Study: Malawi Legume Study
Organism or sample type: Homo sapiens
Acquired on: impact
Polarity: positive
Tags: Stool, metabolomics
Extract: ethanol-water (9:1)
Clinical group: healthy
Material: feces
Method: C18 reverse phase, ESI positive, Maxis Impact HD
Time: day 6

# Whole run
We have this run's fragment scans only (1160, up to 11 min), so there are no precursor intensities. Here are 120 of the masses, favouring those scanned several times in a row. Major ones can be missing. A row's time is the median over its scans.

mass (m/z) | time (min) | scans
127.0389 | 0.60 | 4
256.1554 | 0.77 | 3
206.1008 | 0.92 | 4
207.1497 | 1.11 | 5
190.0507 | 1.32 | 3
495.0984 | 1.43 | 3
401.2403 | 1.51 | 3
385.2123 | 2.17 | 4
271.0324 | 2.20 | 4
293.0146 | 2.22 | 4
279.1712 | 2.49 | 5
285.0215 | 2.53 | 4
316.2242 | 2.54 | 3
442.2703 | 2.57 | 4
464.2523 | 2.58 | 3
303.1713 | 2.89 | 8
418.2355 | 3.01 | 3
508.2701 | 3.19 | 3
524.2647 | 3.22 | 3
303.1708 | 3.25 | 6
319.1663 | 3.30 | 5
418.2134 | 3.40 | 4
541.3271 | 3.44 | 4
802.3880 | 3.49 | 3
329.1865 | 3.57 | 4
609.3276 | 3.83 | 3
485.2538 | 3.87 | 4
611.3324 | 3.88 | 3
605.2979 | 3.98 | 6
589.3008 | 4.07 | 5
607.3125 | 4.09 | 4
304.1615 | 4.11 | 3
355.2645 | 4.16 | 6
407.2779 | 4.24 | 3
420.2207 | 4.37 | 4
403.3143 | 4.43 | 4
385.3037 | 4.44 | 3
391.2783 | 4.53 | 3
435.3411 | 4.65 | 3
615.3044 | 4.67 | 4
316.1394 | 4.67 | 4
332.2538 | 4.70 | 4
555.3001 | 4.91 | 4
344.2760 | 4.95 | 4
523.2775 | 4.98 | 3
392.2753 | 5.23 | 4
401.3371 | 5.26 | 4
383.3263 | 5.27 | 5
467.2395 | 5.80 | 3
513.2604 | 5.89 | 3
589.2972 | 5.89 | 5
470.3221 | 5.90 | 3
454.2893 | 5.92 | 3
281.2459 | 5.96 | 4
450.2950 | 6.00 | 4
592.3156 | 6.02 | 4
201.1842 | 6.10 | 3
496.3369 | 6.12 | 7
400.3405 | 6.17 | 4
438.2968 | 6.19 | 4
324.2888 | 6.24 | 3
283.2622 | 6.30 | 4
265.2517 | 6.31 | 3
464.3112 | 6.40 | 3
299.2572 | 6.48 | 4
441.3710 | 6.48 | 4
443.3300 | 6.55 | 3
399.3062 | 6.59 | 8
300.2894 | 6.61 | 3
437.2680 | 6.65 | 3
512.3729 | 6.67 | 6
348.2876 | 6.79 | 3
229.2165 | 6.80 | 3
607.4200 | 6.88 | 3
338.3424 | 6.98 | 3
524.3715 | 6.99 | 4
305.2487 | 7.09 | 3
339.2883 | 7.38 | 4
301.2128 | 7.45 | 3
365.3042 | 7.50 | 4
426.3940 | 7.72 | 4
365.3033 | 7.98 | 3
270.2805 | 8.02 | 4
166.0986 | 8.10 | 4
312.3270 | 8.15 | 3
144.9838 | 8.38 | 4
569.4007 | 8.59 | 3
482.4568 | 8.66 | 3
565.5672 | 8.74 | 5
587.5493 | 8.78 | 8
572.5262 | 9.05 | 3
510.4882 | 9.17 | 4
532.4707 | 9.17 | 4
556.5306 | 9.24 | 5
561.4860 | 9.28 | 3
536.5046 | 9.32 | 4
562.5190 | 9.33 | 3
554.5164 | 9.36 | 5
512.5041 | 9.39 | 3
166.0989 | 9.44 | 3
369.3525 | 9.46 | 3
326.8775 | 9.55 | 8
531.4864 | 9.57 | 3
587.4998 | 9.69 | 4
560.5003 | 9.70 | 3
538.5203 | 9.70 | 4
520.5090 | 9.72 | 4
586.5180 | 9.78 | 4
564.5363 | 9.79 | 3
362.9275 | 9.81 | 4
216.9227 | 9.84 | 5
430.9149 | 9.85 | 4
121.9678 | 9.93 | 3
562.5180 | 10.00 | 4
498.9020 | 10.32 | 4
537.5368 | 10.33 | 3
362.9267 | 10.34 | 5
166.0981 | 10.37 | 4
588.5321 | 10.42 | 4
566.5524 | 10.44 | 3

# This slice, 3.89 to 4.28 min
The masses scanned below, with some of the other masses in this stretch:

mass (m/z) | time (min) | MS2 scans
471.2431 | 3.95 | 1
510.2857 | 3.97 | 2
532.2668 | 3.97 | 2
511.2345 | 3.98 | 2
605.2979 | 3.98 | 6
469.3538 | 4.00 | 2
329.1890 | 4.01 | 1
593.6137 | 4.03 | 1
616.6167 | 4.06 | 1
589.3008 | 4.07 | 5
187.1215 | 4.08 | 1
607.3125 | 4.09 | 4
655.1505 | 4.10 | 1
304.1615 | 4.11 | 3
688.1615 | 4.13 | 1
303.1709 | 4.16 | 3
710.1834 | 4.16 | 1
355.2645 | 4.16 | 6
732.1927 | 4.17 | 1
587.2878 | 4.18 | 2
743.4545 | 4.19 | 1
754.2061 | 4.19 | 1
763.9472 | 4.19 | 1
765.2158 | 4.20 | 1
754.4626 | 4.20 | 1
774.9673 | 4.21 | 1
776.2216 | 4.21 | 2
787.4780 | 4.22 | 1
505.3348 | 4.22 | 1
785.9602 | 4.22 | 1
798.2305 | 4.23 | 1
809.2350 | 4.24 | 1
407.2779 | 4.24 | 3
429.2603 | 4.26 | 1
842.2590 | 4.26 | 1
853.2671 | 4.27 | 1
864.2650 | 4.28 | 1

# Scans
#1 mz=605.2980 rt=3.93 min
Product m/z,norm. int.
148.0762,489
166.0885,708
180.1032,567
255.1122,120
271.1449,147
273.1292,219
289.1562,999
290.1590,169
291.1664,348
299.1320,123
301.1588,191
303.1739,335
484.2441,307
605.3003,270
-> Ion formula probably C33H41N4O7+.
Peak formulas, by exact mass: 605.3003 precursor; 484.2441 C26H34N3O6+; 303.1739 C22H23O+; 301.1588 C22H21O+; 291.1664 C11H23N4O5+; 289.1562 C16H21N2O3+; 273.1292 C20H17O+; 271.1449 C16H19N2O2+; 255.1122 C15H15N2O2+; 180.1032 C10H14NO2+; 148.0762 C9H10NO+

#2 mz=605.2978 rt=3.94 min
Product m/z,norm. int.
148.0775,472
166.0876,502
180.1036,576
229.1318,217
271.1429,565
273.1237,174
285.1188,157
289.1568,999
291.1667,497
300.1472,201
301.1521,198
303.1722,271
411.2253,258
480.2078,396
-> Ion formula probably C33H41N4O7+. A better scan would help confirm this.
Peak formulas, by exact mass: 301.1521 C12H21N4O5+; 291.1667 C11H23N4O5+; 285.1188 C11H17N4O5+; 273.1237 C15H17N2O3+; 271.1429 C16H19N2O2+; 166.0876 C9H12NO2+

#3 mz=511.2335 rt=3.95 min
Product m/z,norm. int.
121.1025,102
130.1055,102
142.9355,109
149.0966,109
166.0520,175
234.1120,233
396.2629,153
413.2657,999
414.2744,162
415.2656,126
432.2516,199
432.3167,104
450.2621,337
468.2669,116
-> Ion C24H40NaO8S+, likely [M+Na]+ of C24H40O8S; structure open. A better scan would help confirm this.
Peak formulas, by exact mass: 413.2657 C24H38NaO4+; 149.0966 C10H13O+; 121.1025 C9H13+

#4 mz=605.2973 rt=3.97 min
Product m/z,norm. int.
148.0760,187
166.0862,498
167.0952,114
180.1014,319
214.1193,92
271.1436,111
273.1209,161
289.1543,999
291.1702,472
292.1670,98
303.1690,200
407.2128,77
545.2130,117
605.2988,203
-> Ion formula probably C33H41N4O7+. Likely class: Tetrapyrroles and derivatives.
Peak formulas, by exact mass: 605.2988 precursor; 407.2128 C28H27N2O+; 303.1690 C17H23N2O3+; 291.1702 C16H23N2O3+; 289.1543 C16H21N2O3+; 271.1436 C16H19N2O2+; 214.1193 C9H16N3O3+; 180.1014 C10H14NO2+; 166.0862 C9H12NO2+; 148.0760 C9H10NO+

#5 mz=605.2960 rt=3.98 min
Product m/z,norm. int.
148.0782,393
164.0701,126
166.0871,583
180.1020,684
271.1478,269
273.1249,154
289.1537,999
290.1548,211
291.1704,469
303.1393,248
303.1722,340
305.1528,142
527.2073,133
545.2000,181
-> Ion formula probably C33H41N4O7+. A better scan would help confirm this.
Peak formulas, by exact mass: 305.1528 C21H21O2+; 303.1393 C21H19O2+; 291.1704 C16H23N2O3+; 289.1537 C16H21N2O3+; 273.1249 C15H17N2O3+; 271.1478 C21H19+; 180.1020 C10H14NO2+; 166.0871 C9H12NO2+; 164.0701 C9H10NO2+

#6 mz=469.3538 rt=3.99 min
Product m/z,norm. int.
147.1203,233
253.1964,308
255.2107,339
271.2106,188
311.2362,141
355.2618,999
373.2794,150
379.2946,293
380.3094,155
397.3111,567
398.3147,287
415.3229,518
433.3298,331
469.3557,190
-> Ion C27H49O6+, likely [M+H]+ of C27H48O6; structure open. Likely class: Steroids and steroid derivatives.
Peak formulas, by exact mass: 469.3557 precursor; 433.3298 C27H45O4+; 415.3229 C27H43O3+; 397.3111 C27H41O2+; 355.2618 C24H35O2+; 255.2107 C19H27+; 253.1964 C19H25+

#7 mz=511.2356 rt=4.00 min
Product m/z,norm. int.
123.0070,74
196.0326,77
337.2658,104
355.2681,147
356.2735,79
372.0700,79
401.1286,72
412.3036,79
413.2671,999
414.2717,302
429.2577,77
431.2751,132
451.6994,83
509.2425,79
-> Ion C24H40NaO8S+, likely [M+Na]+ of C24H40O8S; structure open.
Peak formulas, by exact mass: 431.2751 C24H40NaO5+; 413.2671 C24H38NaO4+; 355.2681 C21H39O2S+

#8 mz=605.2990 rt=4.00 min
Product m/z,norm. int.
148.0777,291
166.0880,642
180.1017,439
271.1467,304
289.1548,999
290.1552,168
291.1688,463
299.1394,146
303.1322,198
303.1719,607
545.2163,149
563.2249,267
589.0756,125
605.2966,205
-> Ion formula probably C33H41N4O7+. A better scan would help confirm this.
Peak formulas, by exact mass: 605.2966 precursor; 303.1719 C17H23N2O3+; 299.1394 C17H19N2O3+; 289.1548 C16H21N2O3+; 271.1467 C21H19+; 180.1017 C10H14NO2+

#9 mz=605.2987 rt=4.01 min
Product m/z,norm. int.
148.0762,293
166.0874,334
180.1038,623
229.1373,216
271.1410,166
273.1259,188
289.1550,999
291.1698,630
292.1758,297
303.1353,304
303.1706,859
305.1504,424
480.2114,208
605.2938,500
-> Ion formula probably C33H41N4O7+. A better scan would help confirm this.
Peak formulas, by exact mass: 605.2938 precursor; 480.2114 C26H30N3O6+; 305.1504 C16H21N2O4+; 303.1706 C17H23N2O3+; 303.1353 C16H19N2O4+; 291.1698 C16H23N2O3+; 289.1550 C16H21N2O3+; 271.1410 C11H19N4O4+; 166.0874 C9H12NO2+; 148.0762 C9H10NO+

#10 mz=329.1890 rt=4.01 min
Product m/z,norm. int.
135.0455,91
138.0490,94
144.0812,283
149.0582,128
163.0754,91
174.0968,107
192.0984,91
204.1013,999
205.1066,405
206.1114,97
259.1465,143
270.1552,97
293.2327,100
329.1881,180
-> Ion formula probably C19H25N2O3+. A better scan would help confirm this.
Peak formulas, by exact mass: 329.1881 precursor; 204.1013 C12H14NO2+; 163.0754 C10H11O2+; 144.0812 C10H10N+

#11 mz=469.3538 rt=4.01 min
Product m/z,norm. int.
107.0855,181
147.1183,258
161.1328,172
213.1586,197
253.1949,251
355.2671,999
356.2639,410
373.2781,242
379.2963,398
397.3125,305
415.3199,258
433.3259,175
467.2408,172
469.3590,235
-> Ion formula probably C27H49O6+. A better scan would help confirm this. Some main peaks are unassigned, so the spectrum may be mixed.

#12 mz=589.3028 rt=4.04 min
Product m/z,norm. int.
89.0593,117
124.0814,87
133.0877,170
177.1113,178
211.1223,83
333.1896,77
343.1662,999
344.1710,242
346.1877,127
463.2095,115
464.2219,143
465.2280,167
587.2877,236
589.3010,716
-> Ion C33H41N4O6+, likely [M+H]+ of C33H40N4O6; structure open. Likely class: Tetrapyrroles and derivatives.
Peak formulas, by exact mass: 589.3010 precursor; 465.2280 C28H33O6+; 463.2095 C28H31O6+; 343.1662 C19H23N2O4+; 211.1223 C14H15N2+
Structure candidates for C33H40N4O6 [M+H]+, most likely first: C=CC1=C(C)C(CC2=NC(=Cc3[nH]c(CC4NC(=O)C(C)=C4CC)c(C)c3CCC(=O)O)C(CCC(=O)O)=C2C)NC1=O, p=43%; C=CC1=C(C)C(=O)NC1CC1=NC(=Cc2[nH]c(CC3NC(=O)C(CC)=C3C)c(C)c2CCC(=O)O)C(CCC(=O)O)=C1C, p=5%; none of these, p=52%

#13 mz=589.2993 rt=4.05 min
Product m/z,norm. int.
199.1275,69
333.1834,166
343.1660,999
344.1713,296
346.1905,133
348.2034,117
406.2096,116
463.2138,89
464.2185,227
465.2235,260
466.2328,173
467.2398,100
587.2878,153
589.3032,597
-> Tentatively C=CC1=C(C)C(CC2=NC(=Cc3[nH]c(CC4NC(=O)C(C)=C4CC)c(C)c3CCC(=O)O)C(CCC(=O)O)=C2C)NC1=O (C33H40N4O6, [M+H]+). Likely class: Tetrapyrroles and derivatives.
Peak formulas, by exact mass: 589.3032 precursor; 467.2398 C28H35O6+; 466.2328 C26H32N3O5+; 464.2185 C26H30N3O5+; 463.2138 C28H31O6+; 346.1905 C22H24N3O+; 343.1660 C19H23N2O4+
Structure candidates for C33H40N4O6 [M+H]+, most likely first: C=CC1=C(C)C(CC2=NC(=Cc3[nH]c(CC4NC(=O)C(C)=C4CC)c(C)c3CCC(=O)O)C(CCC(=O)O)=C2C)NC1=O, p=64%; none of these, p=36%

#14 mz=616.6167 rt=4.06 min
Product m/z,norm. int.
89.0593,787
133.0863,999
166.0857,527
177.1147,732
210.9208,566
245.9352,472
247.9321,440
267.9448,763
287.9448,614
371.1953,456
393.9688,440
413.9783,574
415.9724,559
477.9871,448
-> Reads as inorganic or metal-containing ion. A better scan would help confirm this.

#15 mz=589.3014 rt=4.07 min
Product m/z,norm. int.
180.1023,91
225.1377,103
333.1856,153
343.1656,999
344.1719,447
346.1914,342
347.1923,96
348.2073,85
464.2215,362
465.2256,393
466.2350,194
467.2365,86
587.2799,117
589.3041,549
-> Tentatively C=CC1=C(C)C(CC2=NC(=Cc3[nH]c(CC4NC(=O)C(C)=C4CC)c(C)c3CCC(=O)O)C(CCC(=O)O)=C2C)NC1=O (C33H40N4O6, [M+H]+). Likely class: Tetrapyrroles and derivatives. A better scan would help confirm this.
Peak formulas, by exact mass: 589.3041 precursor; 465.2256 C28H33O6+; 348.2073 C22H26N3O+; 346.1914 C22H24N3O+; 343.1656 C19H23N2O4+; 333.1856 C23H25O2+; 225.1377 C15H17N2+; 180.1023 C10H14NO2+
Structure candidates for C33H40N4O6 [M+H]+, most likely first: C=CC1=C(C)C(CC2=NC(=Cc3[nH]c(CC4NC(=O)C(C)=C4CC)c(C)c3CCC(=O)O)C(CCC(=O)O)=C2C)NC1=O, p=58%; none of these, p=42%

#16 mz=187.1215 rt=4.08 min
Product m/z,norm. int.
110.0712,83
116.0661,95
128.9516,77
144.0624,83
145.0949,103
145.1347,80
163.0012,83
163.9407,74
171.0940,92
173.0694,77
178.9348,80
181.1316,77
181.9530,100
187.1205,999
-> The ion is C10H16N2Na+. Another ion of the same compound would help confirm this.

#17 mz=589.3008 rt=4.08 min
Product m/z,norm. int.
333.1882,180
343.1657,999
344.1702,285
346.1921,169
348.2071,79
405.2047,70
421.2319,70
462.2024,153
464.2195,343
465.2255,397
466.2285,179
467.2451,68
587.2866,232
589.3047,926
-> Ion C33H41N4O6+, likely [M+H]+ of C33H40N4O6; structure open.
Peak formulas, by exact mass: 589.3047 precursor; 465.2255 C28H33O6+; 462.2024 C26H28N3O5+; 421.2319 C22H33N2O6+; 348.2071 C22H26N3O+; 346.1921 C22H24N3O+; 343.1657 C19H23N2O4+
Structure candidates for C33H40N4O6 [M+H]+, most likely first: C=CC1=C(C)C(CC2=NC(=Cc3[nH]c(CC4NC(=O)C(C)=C4CC)c(C)c3CCC(=O)O)C(CCC(=O)O)=C2C)NC1=O, p=39%; C=CC1=C(C)C(=O)NC1CC1=NC(=Cc2[nH]c(CC3NC(=O)C(CC)=C3C)c(C)c2CCC(=O)O)C(CCC(=O)O)=C1C, p=4%; none of these, p=57%

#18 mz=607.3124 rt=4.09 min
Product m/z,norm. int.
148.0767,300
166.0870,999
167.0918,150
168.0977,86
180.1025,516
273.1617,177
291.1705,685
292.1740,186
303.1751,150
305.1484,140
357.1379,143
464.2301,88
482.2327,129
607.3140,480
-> Ion formula probably C33H43N4O7+. Likely class: Tetrapyrroles and derivatives.
Peak formulas, by exact mass: 607.3140 precursor; 357.1379 C14H21N4O7+; 305.1484 C16H21N2O4+; 303.1751 C22H23O+; 291.1705 C16H23N2O3+; 180.1025 C10H14NO2+; 168.0977 C4H14N3O4+; 166.0870 C9H12NO2+; 148.0767 C9H10NO+

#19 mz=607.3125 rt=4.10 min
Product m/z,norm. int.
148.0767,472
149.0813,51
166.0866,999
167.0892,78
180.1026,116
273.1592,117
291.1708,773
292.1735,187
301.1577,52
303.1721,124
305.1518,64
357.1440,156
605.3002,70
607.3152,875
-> Ion C33H43N4O7+, likely [M+H]+ of C33H42N4O7; structure open.
Peak formulas, by exact mass: 607.3152 precursor; 357.1440 C19H21N2O5+; 301.1577 C22H21O+; 291.1708 C16H23N2O3+; 273.1592 C16H21N2O2+; 180.1026 C10H14NO2+; 166.0866 C9H12NO2+; 148.0767 C9H10NO+

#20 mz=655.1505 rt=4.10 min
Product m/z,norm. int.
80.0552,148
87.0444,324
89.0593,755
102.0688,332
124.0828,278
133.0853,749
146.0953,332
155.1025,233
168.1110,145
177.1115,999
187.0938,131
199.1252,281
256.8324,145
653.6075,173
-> Small ions: 89.0593 C4H9O2+, 87.0444 C4H7O2+. Possible markers: 89.0593 (polyethylene glycol unit).

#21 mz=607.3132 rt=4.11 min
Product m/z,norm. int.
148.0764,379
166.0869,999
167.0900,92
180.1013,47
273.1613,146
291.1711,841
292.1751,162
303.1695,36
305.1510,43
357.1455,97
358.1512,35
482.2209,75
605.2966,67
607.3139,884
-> Ion C33H43N4O7+, likely [M+H]+ of C33H42N4O7; structure open. Likely class: Tetrapyrroles and derivatives.
Peak formulas, by exact mass: 607.3139 precursor; 357.1455 C19H21N2O5+; 305.1510 C16H21N2O4+; 291.1711 C16H23N2O3+; 273.1613 C16H21N2O2+; 180.1013 C10H14NO2+; 166.0869 C9H12NO2+; 148.0764 C9H10NO+

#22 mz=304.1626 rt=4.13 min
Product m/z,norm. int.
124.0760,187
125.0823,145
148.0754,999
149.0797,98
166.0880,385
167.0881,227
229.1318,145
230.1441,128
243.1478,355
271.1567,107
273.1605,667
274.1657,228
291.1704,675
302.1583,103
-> Mass differences fit C2H5NO2 to 229.1318.

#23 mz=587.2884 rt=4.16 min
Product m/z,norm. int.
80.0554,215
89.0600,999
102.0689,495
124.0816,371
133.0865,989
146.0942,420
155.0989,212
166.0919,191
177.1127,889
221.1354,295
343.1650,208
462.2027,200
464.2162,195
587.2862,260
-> Ion C33H39N4O6+, likely [M+H]+ of C33H38N4O6; structure open.
Peak formulas, by exact mass: 587.2862 precursor; 464.2162 C26H30N3O5+; 462.2027 C26H28N3O5+; 343.1650 C19H23N2O4+
Structure candidates for C33H38N4O6 [M+H]+, most likely first: C=CC1=C(C)C(Cc2[nH]c(C=c3[nH]c(=CC4=NC(=O)C(C)C4=CC)c(C)c3CCC(=O)O)c(CCC(=O)O)c2C)NC1=O, p=46%; none of these, p=54%

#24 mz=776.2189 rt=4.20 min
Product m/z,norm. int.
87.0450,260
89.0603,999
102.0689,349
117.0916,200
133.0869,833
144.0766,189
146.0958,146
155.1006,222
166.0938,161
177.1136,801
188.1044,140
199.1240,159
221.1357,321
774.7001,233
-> Ion formula probably C32H42NO21+. A better scan would help confirm this.
Peak formulas, by exact mass: 177.1136 C8H17O4+; 133.0869 C6H13O3+; 117.0916 C6H13O2+; 89.0603 C4H9O2+; 87.0450 C4H7O2+

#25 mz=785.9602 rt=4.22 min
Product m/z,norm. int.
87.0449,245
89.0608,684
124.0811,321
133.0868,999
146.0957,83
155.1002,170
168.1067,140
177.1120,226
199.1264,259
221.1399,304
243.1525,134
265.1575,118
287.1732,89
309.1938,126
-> Small ions: 89.0608 C4H9O2+, 87.0449 C4H7O2+. Possible markers: 89.0608 (polyethylene glycol unit).

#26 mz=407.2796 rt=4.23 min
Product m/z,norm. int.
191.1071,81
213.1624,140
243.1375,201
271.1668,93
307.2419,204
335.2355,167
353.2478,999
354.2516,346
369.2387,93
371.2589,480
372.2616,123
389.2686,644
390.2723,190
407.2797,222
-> Tentative: 3-alpha-7-beta-12-keto (C24H38O5, [M+H]+), CC(CCC(=O)O)C1CCC2C3C(O)CC4CC(O)CCC4(C)C3CC(=O)C12C, or a close isomer. Alternative with the same formula: 7-Ketodeoxycholic acid (CC(CCC(=O)O)C1CCC2C3C(=O)CC4CC(O)CCC4(C)C3CC(O)C12C).
Peak formulas, by exact mass: 407.2797 precursor; 389.2686 C24H37O4+; 371.2589 C24H35O3+; 353.2478 C24H33O2+; 335.2355 C24H31O+; 307.2419 C23H31+; 213.1624 C16H21+; 191.1071 C12H15O2+

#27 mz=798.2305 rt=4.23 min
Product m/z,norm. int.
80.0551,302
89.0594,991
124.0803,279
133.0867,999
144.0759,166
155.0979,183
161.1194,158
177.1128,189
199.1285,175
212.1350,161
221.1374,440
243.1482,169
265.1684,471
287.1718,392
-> Small ions: 144.0759 C5H10N3O2+, 133.0867 C6H13O3+, 89.0594 C4H9O2+. Possible markers: 133.0867 (polyethylene glycol unit), 89.0594 (polyethylene glycol unit).

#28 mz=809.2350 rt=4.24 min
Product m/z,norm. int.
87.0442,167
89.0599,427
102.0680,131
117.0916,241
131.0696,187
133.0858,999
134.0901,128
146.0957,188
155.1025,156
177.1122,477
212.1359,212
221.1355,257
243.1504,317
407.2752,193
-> Small ions: 89.0599 C4H9O2+, 87.0442 C4H7O2+. Possible markers: 89.0599 (polyethylene glycol unit).

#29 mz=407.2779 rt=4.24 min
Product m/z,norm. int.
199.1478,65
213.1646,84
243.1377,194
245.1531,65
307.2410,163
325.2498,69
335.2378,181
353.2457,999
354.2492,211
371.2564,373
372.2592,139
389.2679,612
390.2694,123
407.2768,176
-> The ion is C24H39O5+. Likely class: Steroids and steroid derivatives.
Peak formulas, by exact mass: 407.2768 precursor; 389.2679 C24H37O4+; 371.2564 C24H35O3+; 353.2457 C24H33O2+; 335.2378 C24H31O+; 307.2410 C23H31+; 245.1531 C16H21O2+; 213.1646 C16H21+; 199.1478 C15H19+

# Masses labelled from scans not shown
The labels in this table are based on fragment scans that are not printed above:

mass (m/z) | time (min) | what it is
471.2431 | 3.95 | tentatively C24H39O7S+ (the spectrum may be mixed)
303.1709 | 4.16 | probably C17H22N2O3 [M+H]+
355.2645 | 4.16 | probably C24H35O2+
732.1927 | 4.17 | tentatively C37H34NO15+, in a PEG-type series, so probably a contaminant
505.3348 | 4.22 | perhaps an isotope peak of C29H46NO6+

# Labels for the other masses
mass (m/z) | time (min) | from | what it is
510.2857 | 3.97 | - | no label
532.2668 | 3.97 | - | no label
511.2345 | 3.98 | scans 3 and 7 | probably C24H40O8S [M+Na]+
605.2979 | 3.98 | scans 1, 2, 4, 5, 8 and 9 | tentatively C33H41N4O7+
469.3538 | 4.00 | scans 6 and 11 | probably C27H48O6 [M+H]+
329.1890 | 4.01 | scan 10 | tentatively C19H25N2O3+
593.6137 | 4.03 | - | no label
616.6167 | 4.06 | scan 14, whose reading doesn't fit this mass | no label
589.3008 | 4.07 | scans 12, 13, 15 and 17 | tentatively C=CC1=C(C)C(CC2=NC(=Cc3[nH]c(CC4NC(=O)C(C)=C4CC)c(C)c3CCC(=O)O)C(CCC(=O)O)=C2C)NC1=O, C33H40N4O6 [M+H]+
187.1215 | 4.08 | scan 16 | probably C10H16N2Na+
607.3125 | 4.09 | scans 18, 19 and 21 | probably C33H42N4O7 [M+H]+
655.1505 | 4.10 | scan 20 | no label
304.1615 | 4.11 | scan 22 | no label
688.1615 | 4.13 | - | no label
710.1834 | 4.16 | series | likely an ethoxylated polymer, one of a series with steps of C2H4O
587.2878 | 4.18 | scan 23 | probably C33H38N4O6 [M+H]+
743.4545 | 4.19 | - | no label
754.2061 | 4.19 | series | likely an ethoxylated polymer, one of a series with steps of C2H4O
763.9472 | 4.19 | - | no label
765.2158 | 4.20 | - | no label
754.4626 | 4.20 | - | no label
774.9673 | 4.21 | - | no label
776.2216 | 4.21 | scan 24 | tentatively C32H42NO21+, in a PEG-type series, so probably a contaminant
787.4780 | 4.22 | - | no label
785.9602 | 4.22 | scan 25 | no label
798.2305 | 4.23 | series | likely an ethoxylated polymer, one of a series with steps of C2H4O
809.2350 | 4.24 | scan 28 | no label
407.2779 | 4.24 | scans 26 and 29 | tentatively 3-alpha-7-beta-12-keto or an isomer, C24H38O5 [M+H]+
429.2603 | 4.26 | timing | probably [M+Na]+ of the molecule that gives 407.2779 (tentatively 3-alpha-7-beta-12-keto or an isomer)
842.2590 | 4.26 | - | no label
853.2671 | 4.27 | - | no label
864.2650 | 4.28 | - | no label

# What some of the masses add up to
- At 4.24 min, 2 masses probably come from one molecule, tentatively 3-alpha-7-beta-12-keto or an isomer (C24H38O5): 407.2779 [M+H]+ and 429.2603 [M+Na]+.